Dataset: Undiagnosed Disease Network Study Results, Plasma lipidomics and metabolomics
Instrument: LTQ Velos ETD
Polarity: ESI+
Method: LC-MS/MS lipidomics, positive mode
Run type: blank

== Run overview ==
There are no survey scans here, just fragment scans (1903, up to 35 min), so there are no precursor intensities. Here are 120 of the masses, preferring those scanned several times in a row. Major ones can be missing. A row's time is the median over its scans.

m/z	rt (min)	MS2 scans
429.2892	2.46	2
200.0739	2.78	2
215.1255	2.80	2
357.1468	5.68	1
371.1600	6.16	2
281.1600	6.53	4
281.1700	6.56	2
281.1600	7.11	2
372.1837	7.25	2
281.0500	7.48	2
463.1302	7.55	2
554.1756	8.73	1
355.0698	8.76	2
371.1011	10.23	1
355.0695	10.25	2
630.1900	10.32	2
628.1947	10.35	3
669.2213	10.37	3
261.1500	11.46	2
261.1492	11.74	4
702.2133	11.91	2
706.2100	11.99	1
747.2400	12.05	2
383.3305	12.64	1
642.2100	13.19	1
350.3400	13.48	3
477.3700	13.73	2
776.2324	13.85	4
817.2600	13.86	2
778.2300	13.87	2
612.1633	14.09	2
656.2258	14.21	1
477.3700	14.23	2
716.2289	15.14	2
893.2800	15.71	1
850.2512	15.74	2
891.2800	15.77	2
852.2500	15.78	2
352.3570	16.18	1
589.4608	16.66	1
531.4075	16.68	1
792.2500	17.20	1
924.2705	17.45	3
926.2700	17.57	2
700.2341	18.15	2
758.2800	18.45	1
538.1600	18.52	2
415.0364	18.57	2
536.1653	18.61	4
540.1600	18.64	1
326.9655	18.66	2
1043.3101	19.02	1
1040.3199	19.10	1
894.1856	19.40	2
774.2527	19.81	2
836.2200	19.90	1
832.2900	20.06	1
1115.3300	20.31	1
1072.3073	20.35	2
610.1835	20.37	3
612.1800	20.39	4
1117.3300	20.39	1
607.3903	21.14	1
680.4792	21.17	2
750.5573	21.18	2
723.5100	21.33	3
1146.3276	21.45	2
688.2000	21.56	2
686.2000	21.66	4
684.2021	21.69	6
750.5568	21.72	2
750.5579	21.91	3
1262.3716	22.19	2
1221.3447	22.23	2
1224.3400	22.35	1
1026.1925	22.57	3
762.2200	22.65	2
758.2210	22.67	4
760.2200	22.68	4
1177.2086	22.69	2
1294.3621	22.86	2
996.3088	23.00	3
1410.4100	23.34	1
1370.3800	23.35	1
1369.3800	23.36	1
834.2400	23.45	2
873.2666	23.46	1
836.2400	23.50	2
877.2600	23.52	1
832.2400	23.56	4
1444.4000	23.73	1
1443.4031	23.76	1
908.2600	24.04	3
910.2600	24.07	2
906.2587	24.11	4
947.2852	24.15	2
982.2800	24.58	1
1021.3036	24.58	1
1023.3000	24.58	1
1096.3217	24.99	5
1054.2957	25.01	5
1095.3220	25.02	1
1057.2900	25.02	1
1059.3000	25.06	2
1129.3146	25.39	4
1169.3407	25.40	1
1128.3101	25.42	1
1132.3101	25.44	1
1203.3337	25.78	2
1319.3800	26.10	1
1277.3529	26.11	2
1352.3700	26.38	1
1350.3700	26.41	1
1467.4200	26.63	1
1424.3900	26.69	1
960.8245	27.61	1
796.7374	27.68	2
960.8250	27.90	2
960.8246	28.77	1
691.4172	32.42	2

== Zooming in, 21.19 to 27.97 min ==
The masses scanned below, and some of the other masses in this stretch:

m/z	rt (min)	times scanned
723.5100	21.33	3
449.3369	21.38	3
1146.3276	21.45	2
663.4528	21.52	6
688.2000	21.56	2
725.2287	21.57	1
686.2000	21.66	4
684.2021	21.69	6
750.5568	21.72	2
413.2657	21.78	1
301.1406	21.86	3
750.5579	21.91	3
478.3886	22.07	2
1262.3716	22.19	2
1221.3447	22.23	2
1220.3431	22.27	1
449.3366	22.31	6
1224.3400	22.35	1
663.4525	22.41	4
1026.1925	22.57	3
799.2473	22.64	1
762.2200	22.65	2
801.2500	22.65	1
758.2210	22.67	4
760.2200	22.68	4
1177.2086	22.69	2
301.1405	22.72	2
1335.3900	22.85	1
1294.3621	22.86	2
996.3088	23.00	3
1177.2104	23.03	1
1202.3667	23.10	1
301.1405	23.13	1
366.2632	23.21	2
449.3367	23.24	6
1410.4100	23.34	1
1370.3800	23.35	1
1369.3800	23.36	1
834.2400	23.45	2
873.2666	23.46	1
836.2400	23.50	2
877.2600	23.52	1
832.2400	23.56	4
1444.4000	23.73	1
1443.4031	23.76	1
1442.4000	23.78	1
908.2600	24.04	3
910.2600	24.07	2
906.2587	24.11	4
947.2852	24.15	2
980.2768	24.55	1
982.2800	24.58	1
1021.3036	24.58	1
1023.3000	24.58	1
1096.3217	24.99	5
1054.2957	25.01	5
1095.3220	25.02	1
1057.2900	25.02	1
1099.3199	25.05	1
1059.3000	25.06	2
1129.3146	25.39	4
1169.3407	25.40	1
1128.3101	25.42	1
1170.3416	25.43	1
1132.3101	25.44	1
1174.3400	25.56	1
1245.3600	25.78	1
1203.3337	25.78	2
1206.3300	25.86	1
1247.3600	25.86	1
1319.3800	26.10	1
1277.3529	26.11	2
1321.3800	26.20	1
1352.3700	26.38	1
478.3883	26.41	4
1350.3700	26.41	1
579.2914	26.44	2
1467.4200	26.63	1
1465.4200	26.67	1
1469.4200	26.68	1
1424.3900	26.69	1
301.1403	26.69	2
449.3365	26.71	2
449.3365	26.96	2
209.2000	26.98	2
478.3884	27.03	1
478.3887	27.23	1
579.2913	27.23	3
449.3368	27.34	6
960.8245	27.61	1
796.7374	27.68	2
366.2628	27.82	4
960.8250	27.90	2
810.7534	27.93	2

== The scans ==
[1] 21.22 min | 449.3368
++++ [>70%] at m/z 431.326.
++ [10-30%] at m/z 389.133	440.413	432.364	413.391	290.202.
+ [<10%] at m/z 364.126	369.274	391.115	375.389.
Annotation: Best ion formula, uncertain: C26H45N2O4+. (p = 0.80).
Peak formulas, by exact mass: m/z 431.326 C26H43N2O3+ (loss of H2O); m/z 369.274 C20H37N2O4+ (loss of C6H8)

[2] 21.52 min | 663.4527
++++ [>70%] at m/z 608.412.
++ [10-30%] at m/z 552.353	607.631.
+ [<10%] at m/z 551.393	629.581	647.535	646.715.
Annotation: Likely Tris(2,4-di-tert-butylphenyl)phosphate, CC(C)(C)c1ccc(OP(=O)(Oc2ccc(C(C)(C)C)cc2C(C)(C)C)Oc2ccc(C(C)(C)C)cc2C(C)(C)C)c(C(C)(C)C)c1 (C42H63O4P, [M+H]+). (p = 0.77). Class: Organic phosphoric acids and derivatives. This scan alone may not settle the call.
Candidates for C42H63O4P [M+H]+, with the chance of each: Tris(2,4-di-tert-butylphenyl)phosphate, CC(C)(C)c1ccc(OP(=O)(Oc2ccc(C(C)(C)C)cc2C(C)(C)C)Oc2ccc(C(C)(C)C)cc2C(C)(C)C)c(C(C)(C)C)c1 0.77; something else 0.23

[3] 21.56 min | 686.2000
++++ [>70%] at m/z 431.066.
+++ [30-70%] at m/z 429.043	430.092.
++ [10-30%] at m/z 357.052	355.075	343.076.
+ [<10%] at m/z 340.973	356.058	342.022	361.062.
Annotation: Reads as siloxane background ion. This scan alone may not settle the call. (p = 0.93)

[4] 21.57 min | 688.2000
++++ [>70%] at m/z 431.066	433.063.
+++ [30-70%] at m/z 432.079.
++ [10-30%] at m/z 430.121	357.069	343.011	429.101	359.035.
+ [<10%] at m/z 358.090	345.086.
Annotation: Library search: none. Tentative formulas, best first: C36H34NO13+ 0.11.

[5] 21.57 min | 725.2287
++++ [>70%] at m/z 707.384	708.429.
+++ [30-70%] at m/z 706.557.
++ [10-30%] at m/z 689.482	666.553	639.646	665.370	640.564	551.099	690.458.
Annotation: Best ion formula, uncertain: C33H41O18+. This scan alone may not settle the call. Much of the strong signal is not assigned to this ion.

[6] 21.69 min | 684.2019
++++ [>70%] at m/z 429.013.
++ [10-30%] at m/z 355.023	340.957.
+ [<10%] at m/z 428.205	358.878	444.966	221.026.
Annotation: Reads as siloxane background ion. This scan alone may not settle the call. (p = 0.93)

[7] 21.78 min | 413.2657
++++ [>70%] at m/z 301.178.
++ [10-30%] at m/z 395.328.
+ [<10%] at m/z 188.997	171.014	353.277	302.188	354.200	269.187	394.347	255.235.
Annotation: Best ion formula, uncertain: C24H38NaO4+. (p = 0.61)

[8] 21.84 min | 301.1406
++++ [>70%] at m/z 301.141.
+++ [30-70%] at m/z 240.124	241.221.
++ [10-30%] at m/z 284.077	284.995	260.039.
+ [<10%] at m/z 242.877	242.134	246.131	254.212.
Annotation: Ion formula C16H22NaO4+; adduct and structure open. Another ion of the same compound would help confirm this. Much of the strong signal is not assigned to this ion.

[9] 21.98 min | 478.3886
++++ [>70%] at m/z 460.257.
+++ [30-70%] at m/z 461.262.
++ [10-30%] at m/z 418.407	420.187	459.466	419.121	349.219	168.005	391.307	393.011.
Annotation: Best ion formula, uncertain: C29H52NO4+. Much of the strong signal is not assigned to this ion.

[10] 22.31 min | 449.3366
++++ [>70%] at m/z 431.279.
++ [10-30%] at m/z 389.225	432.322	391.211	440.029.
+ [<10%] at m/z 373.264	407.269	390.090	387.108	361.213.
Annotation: Best ion formula, uncertain: C26H45N2O4+. This scan alone may not settle the call. Much of the strong signal is not assigned to this ion.

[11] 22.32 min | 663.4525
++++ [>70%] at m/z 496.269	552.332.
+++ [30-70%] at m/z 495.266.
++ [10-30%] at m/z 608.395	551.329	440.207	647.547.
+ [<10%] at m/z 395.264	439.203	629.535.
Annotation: Likely Tris(2,4-di-tert-butylphenyl)phosphate, CC(C)(C)c1ccc(OP(=O)(Oc2ccc(C(C)(C)C)cc2C(C)(C)C)Oc2ccc(C(C)(C)C)cc2C(C)(C)C)c(C(C)(C)C)c1 (C42H63O4P, [M+H]+). (p = 0.81). Class: Organic phosphoric acids and derivatives.
Peak formulas, by exact mass: m/z 608.395 C38H57O4P+•; m/z 552.332 C34H49O4P+•; m/z 551.329 C34H48O4P+ (loss of C8H16); m/z 495.266 C30H40O4P+ (loss of C12H24); m/z 439.203 C26H32O4P+
Candidates for C42H63O4P [M+H]+, with the chance of each: Tris(2,4-di-tert-butylphenyl)phosphate, CC(C)(C)c1ccc(OP(=O)(Oc2ccc(C(C)(C)C)cc2C(C)(C)C)Oc2ccc(C(C)(C)C)cc2C(C)(C)C)c(C(C)(C)C)c1 0.81; something else 0.19

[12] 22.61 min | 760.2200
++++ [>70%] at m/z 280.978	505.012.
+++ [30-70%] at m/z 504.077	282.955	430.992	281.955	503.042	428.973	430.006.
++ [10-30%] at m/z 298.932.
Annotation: Reads as siloxane background ion. This scan alone may not settle the call. (p = 0.93)

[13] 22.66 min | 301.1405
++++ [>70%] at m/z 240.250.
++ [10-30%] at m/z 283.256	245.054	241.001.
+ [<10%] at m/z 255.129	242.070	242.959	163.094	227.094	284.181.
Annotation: Best ion formula, uncertain: C16H22NaO4+. This scan alone may not settle the call. Much of the strong signal is not assigned to this ion.

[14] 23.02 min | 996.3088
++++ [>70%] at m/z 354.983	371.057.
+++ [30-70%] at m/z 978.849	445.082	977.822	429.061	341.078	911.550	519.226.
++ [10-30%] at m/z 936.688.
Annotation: Reads as siloxane background ion. This scan alone may not settle the call. (p = 0.91)

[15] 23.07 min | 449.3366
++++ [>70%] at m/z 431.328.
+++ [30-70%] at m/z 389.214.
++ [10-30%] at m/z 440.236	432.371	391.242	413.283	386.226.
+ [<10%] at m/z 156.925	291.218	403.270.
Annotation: Ion formula C26H45N2O4+; adduct and structure open.

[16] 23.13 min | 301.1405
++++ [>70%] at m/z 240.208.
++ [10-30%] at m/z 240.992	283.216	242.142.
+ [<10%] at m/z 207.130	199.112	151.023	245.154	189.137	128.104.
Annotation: Ion formula C16H22NaO4+; adduct and structure open. Another ion of the same compound would help confirm this. Much of the strong signal is not assigned to this ion.

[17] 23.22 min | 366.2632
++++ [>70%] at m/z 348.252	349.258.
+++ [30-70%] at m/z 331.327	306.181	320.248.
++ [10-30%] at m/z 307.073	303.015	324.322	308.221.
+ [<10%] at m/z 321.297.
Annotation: Best ion formula, uncertain: C21H36NO4+. Much of the strong signal is not assigned to this ion.

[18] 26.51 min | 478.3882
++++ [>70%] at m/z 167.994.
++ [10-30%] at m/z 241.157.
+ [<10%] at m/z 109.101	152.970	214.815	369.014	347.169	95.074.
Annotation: Best ion formula, uncertain: C29H52NO4+. This scan alone may not settle the call.

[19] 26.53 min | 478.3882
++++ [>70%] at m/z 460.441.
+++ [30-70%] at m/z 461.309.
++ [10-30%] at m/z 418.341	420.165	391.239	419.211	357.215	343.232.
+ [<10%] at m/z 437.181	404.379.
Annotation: Best ion formula, uncertain: C29H52NO4+. This scan alone may not settle the call. Much of the strong signal is not assigned to this ion.

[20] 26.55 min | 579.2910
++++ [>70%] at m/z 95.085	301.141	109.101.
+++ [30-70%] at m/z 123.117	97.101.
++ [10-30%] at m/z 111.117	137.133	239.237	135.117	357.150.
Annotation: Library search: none. No confident formula. Fragments with one fitting formula: 137.133 C10H17+, 135.117 C10H15+, 123.117 C9H15+, 111.117 C8H15+, 109.101 C8H13+, 97.101 C7H13+, 95.085 C7H11+.

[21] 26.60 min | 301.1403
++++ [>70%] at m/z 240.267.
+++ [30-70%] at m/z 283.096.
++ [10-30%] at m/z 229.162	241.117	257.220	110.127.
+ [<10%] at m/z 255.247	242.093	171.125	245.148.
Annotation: Ion formula C16H22NaO4+; adduct and structure open. Another ion of the same compound would help confirm this. Much of the strong signal is not assigned to this ion.

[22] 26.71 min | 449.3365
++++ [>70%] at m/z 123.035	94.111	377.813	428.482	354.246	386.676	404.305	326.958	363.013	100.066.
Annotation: Best ion formula, uncertain: C26H45N2O4+. This scan alone may not settle the call.

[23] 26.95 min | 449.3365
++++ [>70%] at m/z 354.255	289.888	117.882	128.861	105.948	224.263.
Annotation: Best ion formula, uncertain: C26H45N2O4+. This scan alone may not settle the call.

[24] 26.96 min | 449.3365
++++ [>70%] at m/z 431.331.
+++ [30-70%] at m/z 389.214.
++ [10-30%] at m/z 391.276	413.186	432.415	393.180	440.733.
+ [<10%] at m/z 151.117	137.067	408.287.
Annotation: Best ion formula, uncertain: C26H45N2O4+. Much of the strong signal is not assigned to this ion.

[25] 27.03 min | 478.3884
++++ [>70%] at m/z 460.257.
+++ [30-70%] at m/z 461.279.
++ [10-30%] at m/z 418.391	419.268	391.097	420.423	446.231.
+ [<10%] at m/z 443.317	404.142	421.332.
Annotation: Best ion formula, uncertain: C29H52NO4+. This scan alone may not settle the call. Much of the strong signal is not assigned to this ion.

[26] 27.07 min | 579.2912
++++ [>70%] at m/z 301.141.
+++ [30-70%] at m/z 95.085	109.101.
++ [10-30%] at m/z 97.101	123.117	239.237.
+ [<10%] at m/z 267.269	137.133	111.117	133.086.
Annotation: Best ion formula, uncertain: C32H44NaO8+. (p = 0.59).
Peak formulas, by exact mass: m/z 301.141 C16H22NaO4+; m/z 267.269 C18H35O+; m/z 239.237 C16H31O+; m/z 137.133 C10H17+; m/z 123.117 C9H15+; m/z 111.117 C8H15+; m/z 109.101 C8H13+; m/z 97.101 C7H13+; m/z 95.085 C7H11+

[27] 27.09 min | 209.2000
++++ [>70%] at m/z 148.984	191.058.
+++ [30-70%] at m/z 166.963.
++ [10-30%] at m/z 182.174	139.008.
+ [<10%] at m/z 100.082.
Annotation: Best ion formula, uncertain: C13H25N2+. This scan alone may not settle the call. Much of the strong signal is not assigned to this ion.

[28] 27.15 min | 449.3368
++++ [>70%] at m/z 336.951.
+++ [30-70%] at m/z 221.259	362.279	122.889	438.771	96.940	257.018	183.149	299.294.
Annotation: Best ion formula, uncertain: C26H45N2O4+. This scan alone may not settle the call.

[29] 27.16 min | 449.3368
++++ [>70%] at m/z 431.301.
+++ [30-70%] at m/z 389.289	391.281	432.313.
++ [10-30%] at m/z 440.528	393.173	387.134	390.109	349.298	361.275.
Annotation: Best ion formula, uncertain: C26H45N2O4+. (p = 0.69).
Peak formulas, by exact mass: m/z 432.313 C26H42NO4+ (loss of NH3); m/z 431.301 C26H41NO4+•; m/z 361.275 C23H37O3+ (loss of C3H8N2O); m/z 349.298 C22H39NO2+•

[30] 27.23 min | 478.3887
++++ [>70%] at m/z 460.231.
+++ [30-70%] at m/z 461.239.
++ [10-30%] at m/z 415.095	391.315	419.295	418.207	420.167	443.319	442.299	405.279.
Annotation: Best ion formula, uncertain: C29H52NO4+. This scan alone may not settle the call. Much of the strong signal is not assigned to this ion.

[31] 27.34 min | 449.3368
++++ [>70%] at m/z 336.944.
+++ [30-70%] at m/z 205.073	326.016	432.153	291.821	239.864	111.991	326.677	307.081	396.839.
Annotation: Best ion formula, uncertain: C26H45N2O4+. This scan alone may not settle the call.

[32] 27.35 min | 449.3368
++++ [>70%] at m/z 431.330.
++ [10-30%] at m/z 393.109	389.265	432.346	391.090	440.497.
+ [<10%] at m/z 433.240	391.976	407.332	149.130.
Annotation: Best ion formula, uncertain: C26H45N2O4+. (p = 0.90).
Peak formulas, by exact mass: m/z 431.330 C26H43N2O3+ (loss of H2O)

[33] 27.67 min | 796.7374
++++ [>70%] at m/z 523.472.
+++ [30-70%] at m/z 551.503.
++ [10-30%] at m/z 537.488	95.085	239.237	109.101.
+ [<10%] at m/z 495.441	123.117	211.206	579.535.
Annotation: Lipid: TG 46:0 (C49H94O6, [M+NH4]+).
Peak formulas, by exact mass: m/z 579.535 C37H71O4+; m/z 551.503 C35H67O4+; m/z 537.488 C34H65O4+; m/z 523.472 C33H63O4+; m/z 495.441 C31H59O4+; m/z 239.237 C16H31O+; m/z 211.206 C14H27O+; m/z 123.117 C9H15+; m/z 109.101 C8H13+; m/z 95.085 C7H11+

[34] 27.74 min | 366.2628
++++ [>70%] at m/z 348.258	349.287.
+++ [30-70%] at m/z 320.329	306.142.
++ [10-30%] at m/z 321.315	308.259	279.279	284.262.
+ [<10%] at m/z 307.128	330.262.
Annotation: Best ion formula, uncertain: C21H36NO4+. Much of the strong signal is not assigned to this ion.

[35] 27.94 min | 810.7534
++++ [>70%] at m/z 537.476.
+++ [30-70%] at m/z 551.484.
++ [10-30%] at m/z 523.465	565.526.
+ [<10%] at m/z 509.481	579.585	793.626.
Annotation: Ion formula C50H100NO6+; adduct and structure open. (p = 0.99) Class: Glycerolipids.

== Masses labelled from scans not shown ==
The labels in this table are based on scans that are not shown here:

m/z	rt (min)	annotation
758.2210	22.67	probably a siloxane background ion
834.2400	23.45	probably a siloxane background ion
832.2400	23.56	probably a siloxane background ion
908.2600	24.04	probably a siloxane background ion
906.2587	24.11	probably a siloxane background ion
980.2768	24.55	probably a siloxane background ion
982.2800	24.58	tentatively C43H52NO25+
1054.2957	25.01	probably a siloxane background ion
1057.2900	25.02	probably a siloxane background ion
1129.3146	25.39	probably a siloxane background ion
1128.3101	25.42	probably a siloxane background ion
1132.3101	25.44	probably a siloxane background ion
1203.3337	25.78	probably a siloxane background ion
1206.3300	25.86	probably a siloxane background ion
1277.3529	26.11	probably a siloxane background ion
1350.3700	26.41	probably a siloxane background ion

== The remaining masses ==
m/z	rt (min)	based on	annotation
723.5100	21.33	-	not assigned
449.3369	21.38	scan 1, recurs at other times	tentatively C26H45N2O4+ (perhaps background, or a peak's tail)
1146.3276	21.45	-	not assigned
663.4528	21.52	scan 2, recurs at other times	likely Tris(2,4-di-tert-butylphenyl)phosphate, C42H63O4P [M+H]+, usually a lab contaminant (perhaps background, or a peak's tail)
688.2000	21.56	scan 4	not assigned
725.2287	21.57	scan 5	tentatively C33H41O18+ (the spectrum may be mixed)
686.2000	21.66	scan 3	probably a siloxane background ion
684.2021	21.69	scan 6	probably a siloxane background ion
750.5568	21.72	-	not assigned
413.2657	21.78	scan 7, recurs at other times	tentatively C24H38NaO4+ (perhaps background, or a peak's tail)
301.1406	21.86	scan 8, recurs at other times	probably C16H22NaO4+ (the spectrum may be mixed) (perhaps background, or a peak's tail)
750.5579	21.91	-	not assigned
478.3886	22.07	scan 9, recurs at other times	tentatively C29H52NO4+ (the spectrum may be mixed) (perhaps background, or a peak's tail)
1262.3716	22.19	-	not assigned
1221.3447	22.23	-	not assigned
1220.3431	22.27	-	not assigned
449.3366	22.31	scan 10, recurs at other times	tentatively C26H45N2O4+ (the spectrum may be mixed) (perhaps background, or a peak's tail)
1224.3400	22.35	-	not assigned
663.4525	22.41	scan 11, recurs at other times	likely Tris(2,4-di-tert-butylphenyl)phosphate, C42H63O4P [M+H]+, usually a lab contaminant (perhaps background, or a peak's tail)
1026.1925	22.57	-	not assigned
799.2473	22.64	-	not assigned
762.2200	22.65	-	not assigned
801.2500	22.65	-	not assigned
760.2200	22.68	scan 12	probably a siloxane background ion
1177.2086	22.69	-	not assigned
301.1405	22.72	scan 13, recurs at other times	tentatively C16H22NaO4+ (the spectrum may be mixed) (perhaps background, or a peak's tail)
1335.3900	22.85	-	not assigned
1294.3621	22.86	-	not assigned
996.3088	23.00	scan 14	probably a siloxane background ion
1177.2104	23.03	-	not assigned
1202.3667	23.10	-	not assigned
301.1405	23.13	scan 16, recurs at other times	probably C16H22NaO4+ (the spectrum may be mixed) (perhaps background, or a peak's tail)
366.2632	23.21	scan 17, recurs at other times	tentatively C21H36NO4+ (the spectrum may be mixed) (perhaps background, or a peak's tail)
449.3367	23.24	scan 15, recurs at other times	probably C26H45N2O4+ (perhaps background, or a peak's tail)
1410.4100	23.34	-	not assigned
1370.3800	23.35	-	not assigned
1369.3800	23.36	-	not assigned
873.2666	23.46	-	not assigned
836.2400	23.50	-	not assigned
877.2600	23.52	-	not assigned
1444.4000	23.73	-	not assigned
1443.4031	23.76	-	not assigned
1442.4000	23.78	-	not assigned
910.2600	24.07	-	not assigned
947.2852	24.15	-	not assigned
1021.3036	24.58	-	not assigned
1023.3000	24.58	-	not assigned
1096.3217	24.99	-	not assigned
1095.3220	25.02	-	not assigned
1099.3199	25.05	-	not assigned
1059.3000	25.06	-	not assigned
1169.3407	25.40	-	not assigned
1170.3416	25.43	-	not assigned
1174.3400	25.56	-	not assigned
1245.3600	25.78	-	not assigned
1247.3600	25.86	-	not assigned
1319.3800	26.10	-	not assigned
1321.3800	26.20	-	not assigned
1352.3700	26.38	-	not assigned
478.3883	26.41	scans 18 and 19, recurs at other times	tentatively C29H52NO4+ (perhaps background, or a peak's tail)
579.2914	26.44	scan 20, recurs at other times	not assigned (perhaps background, or a peak's tail)
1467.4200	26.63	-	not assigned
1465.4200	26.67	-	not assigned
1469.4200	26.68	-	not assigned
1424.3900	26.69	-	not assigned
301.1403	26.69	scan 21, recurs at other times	probably C16H22NaO4+ (the spectrum may be mixed) (perhaps background, or a peak's tail)
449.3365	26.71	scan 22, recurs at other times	tentatively C26H45N2O4+ (perhaps background, or a peak's tail)
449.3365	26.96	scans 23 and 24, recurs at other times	tentatively C26H45N2O4+ (perhaps background, or a peak's tail)
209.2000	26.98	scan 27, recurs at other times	tentatively C13H25N2+ (the spectrum may be mixed) (perhaps background, or a peak's tail)
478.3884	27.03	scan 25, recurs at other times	tentatively C29H52NO4+ (the spectrum may be mixed) (perhaps background, or a peak's tail)
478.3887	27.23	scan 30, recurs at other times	tentatively C29H52NO4+ (the spectrum may be mixed) (perhaps background, or a peak's tail)
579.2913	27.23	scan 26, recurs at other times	tentatively C32H44NaO8+ (perhaps background, or a peak's tail)
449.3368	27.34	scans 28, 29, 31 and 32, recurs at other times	tentatively C26H45N2O4+ (perhaps background, or a peak's tail)
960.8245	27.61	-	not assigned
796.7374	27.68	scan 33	TG 46:0, C49H94O6 [M+NH4]+
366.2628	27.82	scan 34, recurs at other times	tentatively C21H36NO4+ (the spectrum may be mixed) (perhaps background, or a peak's tail)
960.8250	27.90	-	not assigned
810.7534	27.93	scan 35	C50H100NO6+